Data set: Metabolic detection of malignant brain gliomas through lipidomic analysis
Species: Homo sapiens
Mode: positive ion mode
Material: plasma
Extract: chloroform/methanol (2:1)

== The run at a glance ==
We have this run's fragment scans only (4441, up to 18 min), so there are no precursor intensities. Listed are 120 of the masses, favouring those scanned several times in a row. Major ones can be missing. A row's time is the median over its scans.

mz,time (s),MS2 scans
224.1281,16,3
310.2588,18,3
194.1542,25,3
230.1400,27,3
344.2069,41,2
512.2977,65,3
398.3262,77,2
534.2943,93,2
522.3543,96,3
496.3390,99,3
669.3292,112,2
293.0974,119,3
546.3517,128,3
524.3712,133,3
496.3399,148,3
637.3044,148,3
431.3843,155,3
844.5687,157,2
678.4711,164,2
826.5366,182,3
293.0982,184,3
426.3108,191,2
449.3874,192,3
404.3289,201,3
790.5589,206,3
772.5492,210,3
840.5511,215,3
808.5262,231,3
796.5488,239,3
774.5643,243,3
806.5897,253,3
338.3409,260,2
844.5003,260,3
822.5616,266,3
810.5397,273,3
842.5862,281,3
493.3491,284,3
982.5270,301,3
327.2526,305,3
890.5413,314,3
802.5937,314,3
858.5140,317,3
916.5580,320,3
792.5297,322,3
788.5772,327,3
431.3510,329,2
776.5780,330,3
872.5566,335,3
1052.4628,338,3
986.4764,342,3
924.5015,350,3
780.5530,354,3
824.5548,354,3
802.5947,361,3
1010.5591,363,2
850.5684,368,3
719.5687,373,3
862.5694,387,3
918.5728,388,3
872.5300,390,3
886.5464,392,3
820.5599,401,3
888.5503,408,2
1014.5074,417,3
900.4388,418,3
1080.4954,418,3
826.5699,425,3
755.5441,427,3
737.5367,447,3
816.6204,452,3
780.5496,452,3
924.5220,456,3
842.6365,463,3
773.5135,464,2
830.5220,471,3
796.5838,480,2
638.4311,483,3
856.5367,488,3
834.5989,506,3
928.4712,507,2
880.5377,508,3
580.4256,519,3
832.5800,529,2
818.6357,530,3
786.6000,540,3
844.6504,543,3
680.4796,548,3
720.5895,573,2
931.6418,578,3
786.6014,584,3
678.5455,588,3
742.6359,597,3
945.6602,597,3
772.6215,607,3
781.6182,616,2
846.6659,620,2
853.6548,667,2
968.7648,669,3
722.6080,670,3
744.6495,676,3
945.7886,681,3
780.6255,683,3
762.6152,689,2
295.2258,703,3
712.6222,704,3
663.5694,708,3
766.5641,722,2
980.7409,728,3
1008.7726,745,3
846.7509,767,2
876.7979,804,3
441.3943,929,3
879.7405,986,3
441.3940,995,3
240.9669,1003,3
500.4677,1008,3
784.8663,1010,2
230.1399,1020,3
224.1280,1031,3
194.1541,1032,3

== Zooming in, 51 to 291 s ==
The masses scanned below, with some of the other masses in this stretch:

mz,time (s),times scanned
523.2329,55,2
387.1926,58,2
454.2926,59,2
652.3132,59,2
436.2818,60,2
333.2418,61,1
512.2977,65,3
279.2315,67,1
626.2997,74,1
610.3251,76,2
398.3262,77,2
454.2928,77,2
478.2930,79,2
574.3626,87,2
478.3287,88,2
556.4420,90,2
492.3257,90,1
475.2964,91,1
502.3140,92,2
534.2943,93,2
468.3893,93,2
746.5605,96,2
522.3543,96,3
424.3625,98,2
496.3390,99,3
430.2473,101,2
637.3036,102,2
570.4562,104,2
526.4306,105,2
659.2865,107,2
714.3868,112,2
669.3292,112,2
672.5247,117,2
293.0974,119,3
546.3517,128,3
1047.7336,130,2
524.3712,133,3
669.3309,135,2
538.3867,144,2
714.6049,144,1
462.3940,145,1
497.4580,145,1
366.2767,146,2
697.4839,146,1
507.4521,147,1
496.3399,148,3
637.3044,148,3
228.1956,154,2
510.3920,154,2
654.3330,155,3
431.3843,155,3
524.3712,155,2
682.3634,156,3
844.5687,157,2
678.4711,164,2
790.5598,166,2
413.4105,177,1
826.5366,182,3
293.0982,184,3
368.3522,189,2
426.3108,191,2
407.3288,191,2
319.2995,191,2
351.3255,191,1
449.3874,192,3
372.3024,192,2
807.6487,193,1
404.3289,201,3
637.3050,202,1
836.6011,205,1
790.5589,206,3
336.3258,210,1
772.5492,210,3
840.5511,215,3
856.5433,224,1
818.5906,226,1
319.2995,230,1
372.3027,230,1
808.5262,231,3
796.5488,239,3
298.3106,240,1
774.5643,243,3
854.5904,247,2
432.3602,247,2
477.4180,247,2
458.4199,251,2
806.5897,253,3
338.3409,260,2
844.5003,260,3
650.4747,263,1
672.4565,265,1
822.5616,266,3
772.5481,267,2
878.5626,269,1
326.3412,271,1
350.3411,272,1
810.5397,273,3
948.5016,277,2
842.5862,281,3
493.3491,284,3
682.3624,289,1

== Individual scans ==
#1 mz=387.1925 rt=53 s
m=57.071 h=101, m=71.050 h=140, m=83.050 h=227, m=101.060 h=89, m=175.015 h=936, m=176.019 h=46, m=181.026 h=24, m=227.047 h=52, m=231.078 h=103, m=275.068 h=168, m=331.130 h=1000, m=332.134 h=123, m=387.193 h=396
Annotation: Tentative composition C21H27N2O5+. Estimated probability 0.75.
Assigned peaks:
- m/z 387.193 C21H27N2O5+ precursor
- m/z 331.130 C17H19N2O5+ (loss of C4H8)
- m/z 275.068 C13H11N2O5+ (loss of C8H16)
- m/z 231.078 C12H11N2O3+ (loss of C9H16O2)
- m/z 227.047 C12H7N2O3+ (loss of C9H20O2)
- m/z 101.060 C5H9O2+
- m/z 83.050 C5H7O+
- m/z 71.050 C4H7O+
- m/z 57.071 C4H9+

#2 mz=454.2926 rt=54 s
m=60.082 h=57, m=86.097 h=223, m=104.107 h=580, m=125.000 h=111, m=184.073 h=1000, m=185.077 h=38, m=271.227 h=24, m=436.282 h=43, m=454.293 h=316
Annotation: Level 3: LPC 13:0 | C21H44NO7P | [M+H]+.
Assigned peaks:
- m/z 454.293 C21H45NO7P+ precursor
- m/z 436.282 C21H43NO6P+ (loss of H2O)
- m/z 125.000 C2H6O4P+
- m/z 104.107 C5H14NO+
- m/z 86.097 C5H12N+
- m/z 60.082 C3H10N+

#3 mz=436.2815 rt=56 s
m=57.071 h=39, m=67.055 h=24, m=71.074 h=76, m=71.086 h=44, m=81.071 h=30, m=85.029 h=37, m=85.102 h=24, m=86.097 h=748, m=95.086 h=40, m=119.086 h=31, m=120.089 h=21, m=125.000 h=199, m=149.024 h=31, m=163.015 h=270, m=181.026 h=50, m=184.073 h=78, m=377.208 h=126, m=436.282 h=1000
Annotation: Elutes with scan 2, and the two masses fit one molecule, C21H44NO7P, as [M+H]+ there and [M+H-H2O]+ here. Tentatively the lipid LPC 13:0 (C21H44NO7P, [M+H-H2O]+). This ion alone may not settle the call. Estimated probability 0.53.
Assigned peaks:
- m/z 436.282 C21H43NO6P+ precursor
- m/z 377.208 C18H34O6P+ (loss of C3H9N)
- m/z 181.026 C5H10O5P+
- m/z 163.015 C5H8O4P+
- m/z 149.024 C8H5O3+
- m/z 125.000 C2H6O4P+
- m/z 119.086 C9H11+
- m/z 95.086 C7H11+
- m/z 86.097 C5H12N+
- m/z 85.029 C4H5O2+
- m/z 71.086 C5H11+
- m/z 57.071 C4H9+

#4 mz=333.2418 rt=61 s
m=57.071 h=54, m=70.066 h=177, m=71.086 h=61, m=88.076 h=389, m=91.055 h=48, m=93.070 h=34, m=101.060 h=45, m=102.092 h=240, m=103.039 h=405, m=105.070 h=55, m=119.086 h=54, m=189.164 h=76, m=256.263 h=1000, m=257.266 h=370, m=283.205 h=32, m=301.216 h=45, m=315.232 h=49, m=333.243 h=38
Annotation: Small ions: 119.086 C9H11+, 105.070 C8H9+, 103.039 C4H7O3+, 88.076 C4H10NO+, 71.086 C5H11+, 70.066 C4H8N+, 57.071 C4H9+.

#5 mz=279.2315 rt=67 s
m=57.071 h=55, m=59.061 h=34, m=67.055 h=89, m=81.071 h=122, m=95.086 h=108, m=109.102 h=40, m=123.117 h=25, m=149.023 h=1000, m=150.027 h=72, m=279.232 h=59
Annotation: Ion formula C18H31O2+; adduct and structure open. Some main peaks are unassigned, so the spectrum may be mixed.

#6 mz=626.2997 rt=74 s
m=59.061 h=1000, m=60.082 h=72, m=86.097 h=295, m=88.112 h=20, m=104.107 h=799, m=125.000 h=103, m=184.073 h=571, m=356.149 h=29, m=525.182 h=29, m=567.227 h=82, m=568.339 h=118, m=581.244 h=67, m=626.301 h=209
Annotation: Small ions: 104.107 C5H14NO+, 86.097 C5H12N+, 60.082 C3H10N+, 59.061 C2H7N2+.

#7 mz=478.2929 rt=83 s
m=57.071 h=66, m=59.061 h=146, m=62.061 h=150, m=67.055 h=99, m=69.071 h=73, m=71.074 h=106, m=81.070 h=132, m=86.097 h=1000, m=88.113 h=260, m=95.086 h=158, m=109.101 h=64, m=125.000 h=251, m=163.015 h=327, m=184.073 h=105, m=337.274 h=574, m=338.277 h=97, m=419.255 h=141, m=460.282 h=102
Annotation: Tentative composition C23H45NO7P+. Estimated probability 0.77. Likely class: Glycerophospholipids.
Assigned peaks:
- m/z 460.282 C23H43NO6P+ (loss of H2O)
- m/z 419.255 C21H40O6P+ (loss of C2H5NO)
- m/z 337.274 C21H37O3+ (loss of C2H8NO4P)
- m/z 163.015 C5H8O4P+
- m/z 125.000 C2H6O4P+
- m/z 109.101 C8H13+
- m/z 95.086 C7H11+
- m/z 88.113 C5H14N+
- m/z 86.097 C5H12N+
- m/z 81.070 C6H9+
- m/z 69.071 C5H9+
- m/z 67.055 C5H7+
- m/z 62.061 C2H8NO+
- m/z 57.071 C4H9+

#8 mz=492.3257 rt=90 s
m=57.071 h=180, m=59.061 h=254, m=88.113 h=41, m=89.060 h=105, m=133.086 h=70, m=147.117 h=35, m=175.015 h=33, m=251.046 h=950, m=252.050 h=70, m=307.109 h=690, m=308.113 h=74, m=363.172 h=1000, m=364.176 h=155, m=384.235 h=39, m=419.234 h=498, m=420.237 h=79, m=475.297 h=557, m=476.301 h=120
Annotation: Tentatively bis(2,4-ditert-butylphenyl) hydrogen phosphate, CC(C)(C)c1ccc(OP(=O)(O)Oc2ccc(C(C)(C)C)cc2C(C)(C)C)c(C(C)(C)C)c1 (C28H43O4P, [M+NH4]+). Estimated probability 0.62. Likely class: Organic phosphoric acids and derivatives.
Assigned peaks:
- m/z 475.297 C28H44O4P+ (loss of NH3)
- m/z 419.234 C24H36O4P+ (loss of C4H11N)
- m/z 363.172 C20H28O4P+ (loss of C8H19N)
- m/z 307.109 C16H20O4P+ (loss of C12H27N)
- m/z 251.046 C12H12O4P+
- m/z 57.071 C4H9+
Possible structures for C28H43O4P [M+NH4]+ (probability):
- 0.62 bis(2,4-ditert-butylphenyl) hydrogen phosphate, CC(C)(C)c1ccc(OP(=O)(O)Oc2ccc(C(C)(C)C)cc2C(C)(C)C)c(C(C)(C)C)c1
- 0.04 bis(2,6-ditert-butylphenyl) hydrogen phosphate, CC(C)(C)c1cccc(C(C)(C)C)c1OP(=O)(O)Oc1c(C(C)(C)C)cccc1C(C)(C)C
- 0.03 bis(3,5-ditert-butylphenyl) hydrogen phosphate, CC(C)(C)c1cc(OP(=O)(O)Oc2cc(C(C)(C)C)cc(C(C)(C)C)c2)cc(C(C)(C)C)c1
- 0.31 none of these

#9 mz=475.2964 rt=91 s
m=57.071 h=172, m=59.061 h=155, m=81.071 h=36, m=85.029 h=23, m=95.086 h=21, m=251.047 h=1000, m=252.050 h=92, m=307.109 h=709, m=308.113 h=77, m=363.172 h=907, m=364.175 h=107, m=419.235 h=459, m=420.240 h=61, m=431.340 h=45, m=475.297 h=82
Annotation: Comes out with scan 8, and the two masses fit one molecule, C28H43O4P, as [M+NH4]+ there and [M+H]+ here. So this ion is probably C28H44O4P+.
Assigned peaks:
- m/z 475.297 C28H44O4P+ precursor
- m/z 419.235 C24H36O4P+ (loss of C4H8)
- m/z 363.172 C20H28O4P+ (loss of C8H16)
- m/z 307.109 C16H20O4P+ (loss of C12H24)
- m/z 251.047 C12H12O4P+
- m/z 57.071 C4H9+

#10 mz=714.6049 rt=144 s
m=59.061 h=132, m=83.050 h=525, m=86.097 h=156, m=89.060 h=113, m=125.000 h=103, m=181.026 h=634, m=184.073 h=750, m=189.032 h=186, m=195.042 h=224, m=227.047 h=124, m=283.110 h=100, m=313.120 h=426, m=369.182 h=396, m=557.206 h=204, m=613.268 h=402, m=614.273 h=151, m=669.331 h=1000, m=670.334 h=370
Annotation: Small ions: 89.060 C4H9O2+, 86.097 C5H12N+, 83.050 C5H7O+, 59.061 C2H7N2+.

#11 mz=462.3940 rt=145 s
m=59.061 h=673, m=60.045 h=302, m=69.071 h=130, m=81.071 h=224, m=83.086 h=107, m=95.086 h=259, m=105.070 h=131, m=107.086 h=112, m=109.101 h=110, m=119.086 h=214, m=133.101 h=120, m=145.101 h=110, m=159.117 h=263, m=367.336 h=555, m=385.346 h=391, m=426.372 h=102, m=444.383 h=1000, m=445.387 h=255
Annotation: Tentative composition C29H52NO3+. Estimated probability 0.74. Likely class: Steroids and steroid derivatives.
Assigned peaks:
- m/z 444.383 C29H50NO2+ (loss of H2O)
- m/z 426.372 C29H48NO+ (loss of 2 H2O)
- m/z 385.346 C27H45O+ (loss of C2H7NO2)
- m/z 367.336 C27H43+
- m/z 159.117 C12H15+
- m/z 145.101 C11H13+
- m/z 133.101 C10H13+
- m/z 119.086 C9H11+
- m/z 109.101 C8H13+
- m/z 107.086 C8H11+
- m/z 105.070 C8H9+
- m/z 95.086 C7H11+
- m/z 83.086 C6H11+
- m/z 81.071 C6H9+
- m/z 69.071 C5H9+
- m/z 60.045 C2H6NO+

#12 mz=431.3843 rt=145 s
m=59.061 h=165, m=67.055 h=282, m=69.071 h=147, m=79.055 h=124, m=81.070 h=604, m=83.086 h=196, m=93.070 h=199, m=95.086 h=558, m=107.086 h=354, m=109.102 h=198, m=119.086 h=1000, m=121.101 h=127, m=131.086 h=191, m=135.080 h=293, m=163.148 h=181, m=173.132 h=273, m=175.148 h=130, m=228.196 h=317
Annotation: Small ions: 173.132 C13H17+, 163.148 C12H19+, 131.086 C10H11+, 121.101 C9H13+, 119.086 C9H11+, 109.102 C8H13+, 107.086 C8H11+, 95.086 C7H11+, 93.070 C7H9+, 83.086 C6H11+, 81.070 C6H9+, 79.055 C6H7+, 69.071 C5H9+, 67.055 C5H7+, 59.061 C2H7N2+. Candidate ion formulas, none certain: C24H51N2O4+, score 0.49.

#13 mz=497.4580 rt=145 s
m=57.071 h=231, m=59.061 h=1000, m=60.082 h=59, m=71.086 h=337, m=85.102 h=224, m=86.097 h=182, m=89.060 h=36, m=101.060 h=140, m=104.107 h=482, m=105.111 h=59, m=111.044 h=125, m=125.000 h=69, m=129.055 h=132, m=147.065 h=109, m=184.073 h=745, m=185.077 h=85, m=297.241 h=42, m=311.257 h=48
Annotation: Small ions: 104.107 C5H14NO+, 86.097 C5H12N+, 85.102 C6H13+, 71.086 C5H11+, 60.082 C3H10N+, 59.061 C2H7N2+, 57.071 C4H9+.

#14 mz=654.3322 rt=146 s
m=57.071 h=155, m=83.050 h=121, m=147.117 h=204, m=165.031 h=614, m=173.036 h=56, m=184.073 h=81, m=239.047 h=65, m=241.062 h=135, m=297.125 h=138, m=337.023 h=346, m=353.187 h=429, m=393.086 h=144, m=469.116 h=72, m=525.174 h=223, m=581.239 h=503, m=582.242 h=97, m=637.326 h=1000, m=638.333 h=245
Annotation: Tentative composition C33H54NO8P2+. Estimated probability 0.59.
Assigned peaks:
- m/z 469.116 C21H27O8P2+ (loss of C12H27N)
- m/z 393.086 C15H23O8P2+
- m/z 353.187 C19H30O4P+
- m/z 297.125 C15H22O4P+
- m/z 241.062 C11H14O4P+
- m/z 173.036 C7H10O3P+
- m/z 165.031 C5H10O4P+
- m/z 147.117 C11H15+
- m/z 83.050 C5H7O+
- m/z 57.071 C4H9+
Possible structures for C33H50O8P2 [M+NH4]+ (probability):
- 0.48 CC(C)(C)c1ccc(OP2(=O)OCC3(CO2)COP(=O)(Oc2ccc(C(C)(C)C)cc2C(C)(C)C)OC3)c(C(C)(C)C)c1
- 0.52 none of these

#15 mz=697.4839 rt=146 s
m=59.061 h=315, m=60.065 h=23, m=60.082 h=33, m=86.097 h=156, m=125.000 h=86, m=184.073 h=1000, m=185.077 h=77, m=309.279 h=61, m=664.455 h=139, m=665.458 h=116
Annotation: Mass differences fit CH4O to 665.458. Small ions: 86.097 C5H12N+, 59.061 C2H7N2+.

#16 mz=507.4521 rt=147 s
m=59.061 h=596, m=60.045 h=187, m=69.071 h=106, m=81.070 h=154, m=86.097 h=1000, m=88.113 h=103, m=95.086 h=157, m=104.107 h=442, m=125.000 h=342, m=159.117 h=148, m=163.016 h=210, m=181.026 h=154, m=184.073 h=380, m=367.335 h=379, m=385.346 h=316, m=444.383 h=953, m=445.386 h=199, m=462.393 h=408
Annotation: Small ions: 159.117 C12H15+, 104.107 C5H14NO+, 95.086 C7H11+, 88.113 C5H14N+, 86.097 C5H12N+, 81.070 C6H9+, 69.071 C5H9+, 60.045 C2H6NO+, 59.061 C2H7N2+. Candidate ion formulas, none certain: C31H59N2O3+, score 0.48.

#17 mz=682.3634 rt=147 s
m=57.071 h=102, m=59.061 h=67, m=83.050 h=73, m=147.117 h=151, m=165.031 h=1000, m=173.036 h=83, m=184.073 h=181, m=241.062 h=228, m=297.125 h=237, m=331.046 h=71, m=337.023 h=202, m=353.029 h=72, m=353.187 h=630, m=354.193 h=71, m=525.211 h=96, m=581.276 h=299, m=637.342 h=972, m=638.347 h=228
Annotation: Mass differences fit CH3NO to 637.342. Small ions: 147.117 C11H15+, 83.050 C5H7O+, 59.061 C2H7N2+, 57.071 C4H9+.

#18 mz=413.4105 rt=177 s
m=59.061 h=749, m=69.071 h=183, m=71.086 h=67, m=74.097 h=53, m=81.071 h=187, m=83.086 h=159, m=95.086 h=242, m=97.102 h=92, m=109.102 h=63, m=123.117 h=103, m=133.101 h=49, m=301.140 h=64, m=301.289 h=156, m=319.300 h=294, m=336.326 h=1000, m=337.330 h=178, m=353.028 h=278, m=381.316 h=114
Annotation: Small ions: 123.117 C9H15+, 109.102 C8H13+, 97.102 C7H13+, 95.086 C7H11+, 83.086 C6H11+, 81.071 C6H9+, 74.097 C4H12N+, 71.086 C5H11+, 69.071 C5H9+, 59.061 C2H7N2+. Candidate ion formulas, none certain: C25H53N2O2+, score 0.20.

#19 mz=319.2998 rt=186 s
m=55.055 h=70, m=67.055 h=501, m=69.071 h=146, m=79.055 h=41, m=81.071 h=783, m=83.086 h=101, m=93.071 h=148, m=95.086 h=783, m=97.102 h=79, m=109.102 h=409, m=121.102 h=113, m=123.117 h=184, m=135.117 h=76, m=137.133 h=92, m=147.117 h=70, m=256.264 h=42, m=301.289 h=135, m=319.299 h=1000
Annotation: Ion formula C22H39O+; adduct and structure open. Estimated probability 1.00. Likely class: Fatty Acyls.
Assigned peaks:
- m/z 319.299 C22H39O+ precursor
- m/z 301.289 C22H37+ (loss of H2O)
- m/z 147.117 C11H15+ (loss of C11H24O)
- m/z 137.133 C10H17+ (loss of C12H22O)
- m/z 135.117 C10H15+ (loss of C12H24O)
- m/z 123.117 C9H15+ (loss of C13H24O)
- m/z 121.102 C9H13+ (loss of C13H26O)
- m/z 109.102 C8H13+
- m/z 97.102 C7H13+
- m/z 95.086 C7H11+
- m/z 93.071 C7H9+
- m/z 83.086 C6H11+
- m/z 81.071 C6H9+
- m/z 79.055 C6H7+
- m/z 69.071 C5H9+
- m/z 67.055 C5H7+
- m/z 55.055 C4H7+

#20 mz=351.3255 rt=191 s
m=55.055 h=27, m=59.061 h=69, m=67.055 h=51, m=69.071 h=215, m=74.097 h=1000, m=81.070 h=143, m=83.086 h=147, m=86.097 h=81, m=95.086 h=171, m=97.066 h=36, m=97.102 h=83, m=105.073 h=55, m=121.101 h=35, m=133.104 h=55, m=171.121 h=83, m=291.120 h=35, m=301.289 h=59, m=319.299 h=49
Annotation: Ion formula C23H43O2+; adduct and structure open. This ion alone may not settle the call. Some main peaks are unassigned, so the spectrum may be mixed.

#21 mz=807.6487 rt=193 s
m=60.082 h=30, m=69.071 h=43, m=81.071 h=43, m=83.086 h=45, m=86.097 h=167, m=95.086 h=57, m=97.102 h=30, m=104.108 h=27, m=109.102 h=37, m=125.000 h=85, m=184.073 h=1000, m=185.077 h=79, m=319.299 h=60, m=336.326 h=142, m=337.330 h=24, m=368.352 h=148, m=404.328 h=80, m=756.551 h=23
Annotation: Small ions: 95.086 C7H11+, 86.097 C5H12N+.

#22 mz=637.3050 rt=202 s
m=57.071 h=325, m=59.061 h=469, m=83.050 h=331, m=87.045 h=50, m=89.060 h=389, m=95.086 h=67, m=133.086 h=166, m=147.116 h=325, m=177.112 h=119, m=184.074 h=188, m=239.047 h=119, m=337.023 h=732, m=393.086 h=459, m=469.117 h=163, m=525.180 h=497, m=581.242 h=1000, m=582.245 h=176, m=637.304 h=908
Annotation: Tentative composition C33H51O8P2+. This scan alone may not settle the call. Estimated probability 0.75.
Assigned peaks:
- m/z 637.304 C33H51O8P2+ precursor
- m/z 581.242 C29H43O8P2+ (loss of C4H8)
- m/z 525.180 C25H35O8P2+ (loss of C8H16)
- m/z 469.117 C21H27O8P2+ (loss of C12H24)
- m/z 393.086 C15H23O8P2+
- m/z 147.116 C11H15+
- m/z 95.086 C7H11+
- m/z 87.045 C4H7O2+
- m/z 83.050 C5H7O+
- m/z 57.071 C4H9+

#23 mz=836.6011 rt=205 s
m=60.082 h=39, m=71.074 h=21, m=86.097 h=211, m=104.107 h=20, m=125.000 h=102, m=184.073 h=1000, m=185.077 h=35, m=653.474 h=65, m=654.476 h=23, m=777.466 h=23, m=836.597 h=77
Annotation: Tentative composition C44H87NO11P+. This ion alone may not settle the call. Estimated probability 0.69.
Assigned peaks:
- m/z 836.597 C44H87NO11P+ precursor
- m/z 653.474 C34H70O9P+ (loss of C10H17NO2)
- m/z 125.000 C2H6O4P+
- m/z 86.097 C5H12N+

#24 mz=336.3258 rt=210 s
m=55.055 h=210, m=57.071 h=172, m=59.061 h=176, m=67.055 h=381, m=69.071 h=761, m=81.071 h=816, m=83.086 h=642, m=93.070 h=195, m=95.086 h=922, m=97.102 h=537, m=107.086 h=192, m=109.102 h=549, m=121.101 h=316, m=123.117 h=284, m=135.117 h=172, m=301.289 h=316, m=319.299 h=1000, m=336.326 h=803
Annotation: Ion formula C22H42NO+; adduct and structure open. Estimated probability 0.99.
Assigned peaks:
- m/z 336.326 C22H42NO+ precursor
- m/z 319.299 C22H39O+ (loss of NH3)
- m/z 301.289 C22H37+ (loss of H2O + NH3)
- m/z 135.117 C10H15+
- m/z 123.117 C9H15+
- m/z 121.101 C9H13+
- m/z 109.102 C8H13+
- m/z 107.086 C8H11+
- m/z 97.102 C7H13+
- m/z 95.086 C7H11+
- m/z 93.070 C7H9+
- m/z 83.086 C6H11+
- m/z 81.071 C6H9+
- m/z 69.071 C5H9+
- m/z 67.055 C5H7+
- m/z 57.071 C4H9+
- m/z 55.055 C4H7+

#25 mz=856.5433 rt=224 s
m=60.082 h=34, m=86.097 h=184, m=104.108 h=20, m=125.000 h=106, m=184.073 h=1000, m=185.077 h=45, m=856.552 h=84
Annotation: Tentative composition C44H84KNO10P+. This ion alone may not settle the call. Estimated probability 0.70.
Assigned peaks:
- m/z 856.552 C44H84KNO10P+ precursor
- m/z 86.097 C5H12N+

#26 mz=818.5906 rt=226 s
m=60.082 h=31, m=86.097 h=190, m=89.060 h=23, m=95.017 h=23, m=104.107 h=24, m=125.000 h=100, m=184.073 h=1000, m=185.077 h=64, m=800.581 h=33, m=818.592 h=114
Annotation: Tentatively the lipid PC 36:2;O2 (C44H84NO10P, [M+H]+). Estimated probability 0.67.
Assigned peaks:
- m/z 818.592 C44H85NO10P+ precursor
- m/z 125.000 C2H6O4P+
- m/z 86.097 C5H12N+

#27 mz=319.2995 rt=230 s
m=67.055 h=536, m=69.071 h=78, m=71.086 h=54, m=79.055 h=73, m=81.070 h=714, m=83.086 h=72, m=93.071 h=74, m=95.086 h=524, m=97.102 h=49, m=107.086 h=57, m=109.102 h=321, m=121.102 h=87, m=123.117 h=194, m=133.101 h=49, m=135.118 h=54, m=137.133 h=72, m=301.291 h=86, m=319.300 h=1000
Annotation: Ion formula C22H39O+; adduct and structure open. Estimated probability 1.00. Likely class: Fatty Acyls.
Assigned peaks:
- m/z 319.300 C22H39O+ precursor
- m/z 301.291 C22H37+ (loss of H2O)
- m/z 137.133 C10H17+ (loss of C12H22O)
- m/z 135.118 C10H15+ (loss of C12H24O)
- m/z 133.101 C10H13+ (loss of C12H26O)
- m/z 123.117 C9H15+ (loss of C13H24O)
- m/z 121.102 C9H13+ (loss of C13H26O)
- m/z 109.102 C8H13+
- m/z 107.086 C8H11+
- m/z 97.102 C7H13+
- m/z 95.086 C7H11+
- m/z 93.071 C7H9+
- m/z 83.086 C6H11+
- m/z 81.070 C6H9+
- m/z 79.055 C6H7+
- m/z 71.086 C5H11+
- m/z 69.071 C5H9+
- m/z 67.055 C5H7+

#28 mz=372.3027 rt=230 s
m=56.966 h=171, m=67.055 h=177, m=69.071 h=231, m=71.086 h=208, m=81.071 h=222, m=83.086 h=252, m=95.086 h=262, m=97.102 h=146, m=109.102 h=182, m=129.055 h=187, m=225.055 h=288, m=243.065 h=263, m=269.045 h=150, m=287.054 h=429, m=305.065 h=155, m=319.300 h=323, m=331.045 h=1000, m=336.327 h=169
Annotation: Mass differences fit HCl to 336.327. Small ions: 109.102 C8H13+, 97.102 C7H13+, 95.086 C7H11+, 83.086 C6H11+, 81.071 C6H9+, 71.086 C5H11+, 69.071 C5H9+, 67.055 C5H7+.

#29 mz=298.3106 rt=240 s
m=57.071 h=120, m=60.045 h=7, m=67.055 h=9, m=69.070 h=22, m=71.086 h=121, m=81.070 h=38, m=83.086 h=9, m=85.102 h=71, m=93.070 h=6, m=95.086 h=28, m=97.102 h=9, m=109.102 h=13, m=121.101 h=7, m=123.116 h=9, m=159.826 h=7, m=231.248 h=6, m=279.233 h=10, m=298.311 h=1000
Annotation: Ion formula C19H40NO+; adduct and structure open. Estimated probability 1.00.
Assigned peaks:
- m/z 298.311 C19H40NO+ precursor
- m/z 123.116 C9H15+
- m/z 121.101 C9H13+
- m/z 109.102 C8H13+
- m/z 97.102 C7H13+
- m/z 95.086 C7H11+
- m/z 93.070 C7H9+
- m/z 85.102 C6H13+
- m/z 83.086 C6H11+
- m/z 81.070 C6H9+
- m/z 71.086 C5H11+
- m/z 69.070 C5H9+
- m/z 67.055 C5H7+
- m/z 60.045 C2H6NO+
- m/z 57.071 C4H9+

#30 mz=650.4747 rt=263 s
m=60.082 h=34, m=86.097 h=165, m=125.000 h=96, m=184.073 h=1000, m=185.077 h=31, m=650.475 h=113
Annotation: Fragments are those of a phosphatidylcholine. Mass fits PC 26:0, C34H68NO8P, as [M+H]+.
Assigned peaks:
- m/z 650.475 C34H69NO8P+ precursor
- m/z 125.000 C2H6O4P+
- m/z 86.097 C5H12N+

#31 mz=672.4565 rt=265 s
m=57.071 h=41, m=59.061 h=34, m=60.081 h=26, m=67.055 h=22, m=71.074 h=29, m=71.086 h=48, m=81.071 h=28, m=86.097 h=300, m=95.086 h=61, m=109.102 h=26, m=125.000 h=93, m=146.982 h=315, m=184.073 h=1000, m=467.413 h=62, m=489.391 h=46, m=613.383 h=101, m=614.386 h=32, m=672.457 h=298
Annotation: Comes out with scan 30, and the two masses fit one molecule, C34H68NO8P, as [M+H]+ there and [M+Na]+ here. That would make the ion C34H68NNaO8P+.
Assigned peaks:
- m/z 672.457 C34H68NNaO8P+ precursor
- m/z 613.383 C31H59NaO8P+ (loss of C3H9N)
- m/z 489.391 C29H54NaO4+ (loss of C5H14NO4P)
- m/z 467.413 C29H55O4+
- m/z 146.982 C2H5NaO4P+
- m/z 95.086 C7H11+
- m/z 86.097 C5H12N+
- m/z 71.086 C5H11+
- m/z 57.071 C4H9+

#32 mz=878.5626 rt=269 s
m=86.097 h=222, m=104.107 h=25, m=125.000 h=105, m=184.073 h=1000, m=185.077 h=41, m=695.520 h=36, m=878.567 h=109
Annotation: Probably PC 44:12, C52H80NO8P, as [M+H]+. Estimated probability 0.87.
Assigned peaks:
- m/z 878.567 C52H81NO8P+ precursor
- m/z 125.000 C2H6O4P+
- m/z 86.097 C5H12N+

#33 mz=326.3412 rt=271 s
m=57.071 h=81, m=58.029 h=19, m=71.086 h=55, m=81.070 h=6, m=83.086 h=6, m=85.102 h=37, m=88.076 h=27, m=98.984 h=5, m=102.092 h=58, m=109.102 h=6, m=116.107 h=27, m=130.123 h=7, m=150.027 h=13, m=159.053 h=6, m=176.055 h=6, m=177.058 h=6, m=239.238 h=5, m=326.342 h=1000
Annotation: Ion formula C21H44NO+; adduct and structure open. Estimated probability 1.00. Likely class: Fatty Acyls.
Assigned peaks:
- m/z 326.342 C21H44NO+ precursor
- m/z 239.238 C16H31O+ (loss of C5H13N)
- m/z 130.123 C7H16NO+ (loss of C14H28)
- m/z 116.107 C6H14NO+
- m/z 109.102 C8H13+
- m/z 102.092 C5H12NO+
- m/z 88.076 C4H10NO+
- m/z 85.102 C6H13+
- m/z 83.086 C6H11+
- m/z 81.070 C6H9+
- m/z 71.086 C5H11+
- m/z 58.029 C2H4NO+
- m/z 57.071 C4H9+

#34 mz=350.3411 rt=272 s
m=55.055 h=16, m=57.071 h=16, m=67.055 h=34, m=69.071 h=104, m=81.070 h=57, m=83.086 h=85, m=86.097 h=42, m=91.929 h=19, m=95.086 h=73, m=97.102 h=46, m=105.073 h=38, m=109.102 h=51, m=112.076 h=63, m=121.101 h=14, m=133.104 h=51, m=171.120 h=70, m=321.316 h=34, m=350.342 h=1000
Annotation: Ion formula C23H44NO+; adduct and structure open. Estimated probability 1.00.
Assigned peaks:
- m/z 350.342 C23H44NO+ precursor
- m/z 321.316 C22H41O+ (loss of CH3N)
- m/z 121.101 C9H13+
- m/z 112.076 C6H10NO+
- m/z 109.102 C8H13+
- m/z 97.102 C7H13+
- m/z 95.086 C7H11+
- m/z 86.097 C5H12N+
- m/z 83.086 C6H11+
- m/z 81.070 C6H9+
- m/z 69.071 C5H9+
- m/z 67.055 C5H7+
- m/z 57.071 C4H9+
- m/z 55.055 C4H7+

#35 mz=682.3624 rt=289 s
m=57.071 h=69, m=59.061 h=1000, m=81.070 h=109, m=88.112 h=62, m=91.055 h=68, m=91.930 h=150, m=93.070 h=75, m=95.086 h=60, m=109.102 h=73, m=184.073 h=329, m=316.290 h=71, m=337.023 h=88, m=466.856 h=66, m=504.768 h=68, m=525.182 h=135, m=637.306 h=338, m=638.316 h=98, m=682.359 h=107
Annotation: Mass differences fit C2H7N to 637.306. Small ions: 109.102 C8H13+, 95.086 C7H11+, 93.070 C7H9+, 91.055 C7H7+, 88.112 C5H14N+, 81.070 C6H9+, 59.061 C2H7N2+, 57.071 C4H9+.

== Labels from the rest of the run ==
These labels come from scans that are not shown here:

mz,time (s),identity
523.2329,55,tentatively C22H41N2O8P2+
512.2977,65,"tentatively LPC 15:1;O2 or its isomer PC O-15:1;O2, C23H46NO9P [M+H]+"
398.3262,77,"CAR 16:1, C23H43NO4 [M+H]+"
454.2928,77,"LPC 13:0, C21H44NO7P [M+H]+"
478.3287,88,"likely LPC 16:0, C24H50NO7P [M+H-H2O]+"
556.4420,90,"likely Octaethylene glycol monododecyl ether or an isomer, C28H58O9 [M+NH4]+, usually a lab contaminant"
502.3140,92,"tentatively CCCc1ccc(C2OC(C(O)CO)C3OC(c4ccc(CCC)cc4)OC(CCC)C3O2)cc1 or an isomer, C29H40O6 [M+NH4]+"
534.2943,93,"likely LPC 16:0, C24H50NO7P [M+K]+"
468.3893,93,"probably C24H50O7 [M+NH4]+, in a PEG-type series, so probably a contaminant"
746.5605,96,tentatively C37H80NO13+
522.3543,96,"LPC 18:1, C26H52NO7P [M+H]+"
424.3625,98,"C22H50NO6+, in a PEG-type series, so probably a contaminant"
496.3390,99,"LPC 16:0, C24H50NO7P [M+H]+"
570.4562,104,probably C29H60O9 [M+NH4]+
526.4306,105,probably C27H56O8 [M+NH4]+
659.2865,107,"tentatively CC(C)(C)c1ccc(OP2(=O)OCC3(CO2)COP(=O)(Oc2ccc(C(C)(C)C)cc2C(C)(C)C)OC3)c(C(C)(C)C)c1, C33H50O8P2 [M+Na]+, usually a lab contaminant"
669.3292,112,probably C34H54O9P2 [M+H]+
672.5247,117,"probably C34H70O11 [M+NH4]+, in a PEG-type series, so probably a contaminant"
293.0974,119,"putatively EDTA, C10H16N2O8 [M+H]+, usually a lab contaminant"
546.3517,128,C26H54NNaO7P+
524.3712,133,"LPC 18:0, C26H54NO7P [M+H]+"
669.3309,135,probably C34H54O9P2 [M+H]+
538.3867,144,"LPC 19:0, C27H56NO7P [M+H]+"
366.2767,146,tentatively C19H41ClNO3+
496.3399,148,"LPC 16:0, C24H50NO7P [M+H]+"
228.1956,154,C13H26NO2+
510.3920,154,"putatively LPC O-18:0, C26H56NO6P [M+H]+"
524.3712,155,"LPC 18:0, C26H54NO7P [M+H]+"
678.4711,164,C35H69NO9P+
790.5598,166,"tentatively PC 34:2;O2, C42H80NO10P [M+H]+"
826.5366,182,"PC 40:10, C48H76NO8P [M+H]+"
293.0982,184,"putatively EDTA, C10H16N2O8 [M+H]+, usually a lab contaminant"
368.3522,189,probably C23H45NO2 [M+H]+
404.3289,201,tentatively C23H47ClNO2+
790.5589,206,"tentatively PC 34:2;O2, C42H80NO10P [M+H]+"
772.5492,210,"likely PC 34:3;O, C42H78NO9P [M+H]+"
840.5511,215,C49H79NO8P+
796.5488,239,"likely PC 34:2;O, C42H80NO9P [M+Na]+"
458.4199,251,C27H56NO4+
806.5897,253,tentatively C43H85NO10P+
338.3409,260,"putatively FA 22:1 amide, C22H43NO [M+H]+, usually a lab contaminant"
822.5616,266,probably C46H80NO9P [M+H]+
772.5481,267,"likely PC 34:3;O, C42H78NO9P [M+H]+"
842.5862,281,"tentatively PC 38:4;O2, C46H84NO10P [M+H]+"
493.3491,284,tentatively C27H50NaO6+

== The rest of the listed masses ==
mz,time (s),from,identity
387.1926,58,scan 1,tentatively C21H27N2O5+
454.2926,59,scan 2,"LPC 13:0, C21H44NO7P [M+H]+"
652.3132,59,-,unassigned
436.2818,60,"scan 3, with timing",probably [M+H-H2O]+ of the molecule that gives 454.2926 (LPC 13:0)
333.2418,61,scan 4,unassigned
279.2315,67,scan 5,probably C18H31O2+ (the spectrum may be mixed)
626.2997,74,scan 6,unassigned
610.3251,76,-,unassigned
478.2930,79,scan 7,tentatively C23H45NO7P+
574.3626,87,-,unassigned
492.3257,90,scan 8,"tentatively bis(2,4-ditert-butylphenyl) hydrogen phosphate, C28H43O4P [M+NH4]+, usually a lab contaminant"
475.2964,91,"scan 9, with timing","probably [M+H]+ of the molecule that gives 492.3257 (C28H43O4P), usually a lab contaminant"
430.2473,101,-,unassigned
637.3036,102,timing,"probably [M+H]+ of the molecule that gives 659.2865 (C33H50O8P2), usually a lab contaminant"
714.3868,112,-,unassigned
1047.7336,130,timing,probably [2M+H]+ of the molecule that gives 524.3712 (LPC 18:0)
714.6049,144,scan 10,unassigned
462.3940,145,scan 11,tentatively C29H52NO3+
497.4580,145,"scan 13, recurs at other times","unassigned (perhaps background, or a peak's tail)"
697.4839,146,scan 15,unassigned
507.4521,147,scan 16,unassigned
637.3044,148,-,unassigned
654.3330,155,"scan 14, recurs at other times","tentatively C33H54NO8P2+ (perhaps background, or a peak's tail)"
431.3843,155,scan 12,unassigned
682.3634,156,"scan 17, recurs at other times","unassigned (perhaps background, or a peak's tail)"
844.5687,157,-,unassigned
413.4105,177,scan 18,unassigned
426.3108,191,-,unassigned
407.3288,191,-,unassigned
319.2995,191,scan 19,C22H39O+
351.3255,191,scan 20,probably C23H43O2+ (the spectrum may be mixed)
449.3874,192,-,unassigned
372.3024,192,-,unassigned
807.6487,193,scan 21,unassigned
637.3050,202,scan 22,tentatively C33H51O8P2+
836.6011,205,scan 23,tentatively C44H87NO11P+
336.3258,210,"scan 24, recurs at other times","C22H42NO+ (perhaps background, or a peak's tail)"
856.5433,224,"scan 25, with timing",probably [M+K]+ of the molecule that gives 818.5906 (tentatively PC 36:2;O2)
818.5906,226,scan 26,"tentatively PC 36:2;O2, C44H84NO10P [M+H]+"
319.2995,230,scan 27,C22H39O+
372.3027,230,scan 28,unassigned
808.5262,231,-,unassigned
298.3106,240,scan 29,C19H40NO+
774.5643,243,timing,probably [M+H]+ of the molecule that gives 796.5488 (likely PC 34:2;O)
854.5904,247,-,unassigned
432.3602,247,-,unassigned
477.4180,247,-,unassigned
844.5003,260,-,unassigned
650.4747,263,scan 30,"PC 26:0, C34H68NO8P [M+H]+"
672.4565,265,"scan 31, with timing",probably [M+Na]+ of the molecule that gives 650.4747 (PC 26:0)
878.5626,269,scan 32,"likely PC 44:12, C52H80NO8P [M+H]+"
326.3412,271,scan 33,C21H44NO+
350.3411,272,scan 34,C23H44NO+
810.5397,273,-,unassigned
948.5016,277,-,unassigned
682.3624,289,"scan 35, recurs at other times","unassigned (perhaps background, or a peak's tail)"

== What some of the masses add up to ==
- At 59 s, 2 masses probably come from one molecule, LPC 13:0 (C21H44NO7P): 454.2926 [M+H]+ and 436.2818 [M+H-H2O]+.
- At 90 s, 2 masses probably come from one molecule, tentatively bis(2,4-ditert-butylphenyl) hydrogen phosphate (C28H43O4P), usually a lab contaminant: 492.3257 [M+NH4]+ and 475.2964 [M+H]+.
- At 107 s, 2 masses probably come from one molecule, tentatively CC(C)(C)c1ccc(OP2(=O)OCC3(CO2)COP(=O)(Oc2ccc(C(C)(C)C)cc2C(C)(C)C)OC3)c(C(C)(C)C)c1 (C33H50O8P2), usually a lab contaminant: 659.2865 [M+Na]+ and 637.3036 [M+H]+.
- At 133 s, 2 masses probably come from one molecule, LPC 18:0 (C26H54NO7P): 524.3712 [M+H]+ and 1047.7336 [2M+H]+.
- At 226 s, 2 masses probably come from one molecule, tentatively PC 36:2;O2 (C44H84NO10P): 818.5906 [M+H]+ and 856.5433 [M+K]+.
- At 239 s, 2 masses probably come from one molecule, likely PC 34:2;O (C42H80NO9P): 796.5488 [M+Na]+ and 774.5643 [M+H]+.
- At 263 s, 2 masses probably come from one molecule, PC 26:0 (C34H68NO8P): 650.4747 [M+H]+ and 672.4565 [M+Na]+.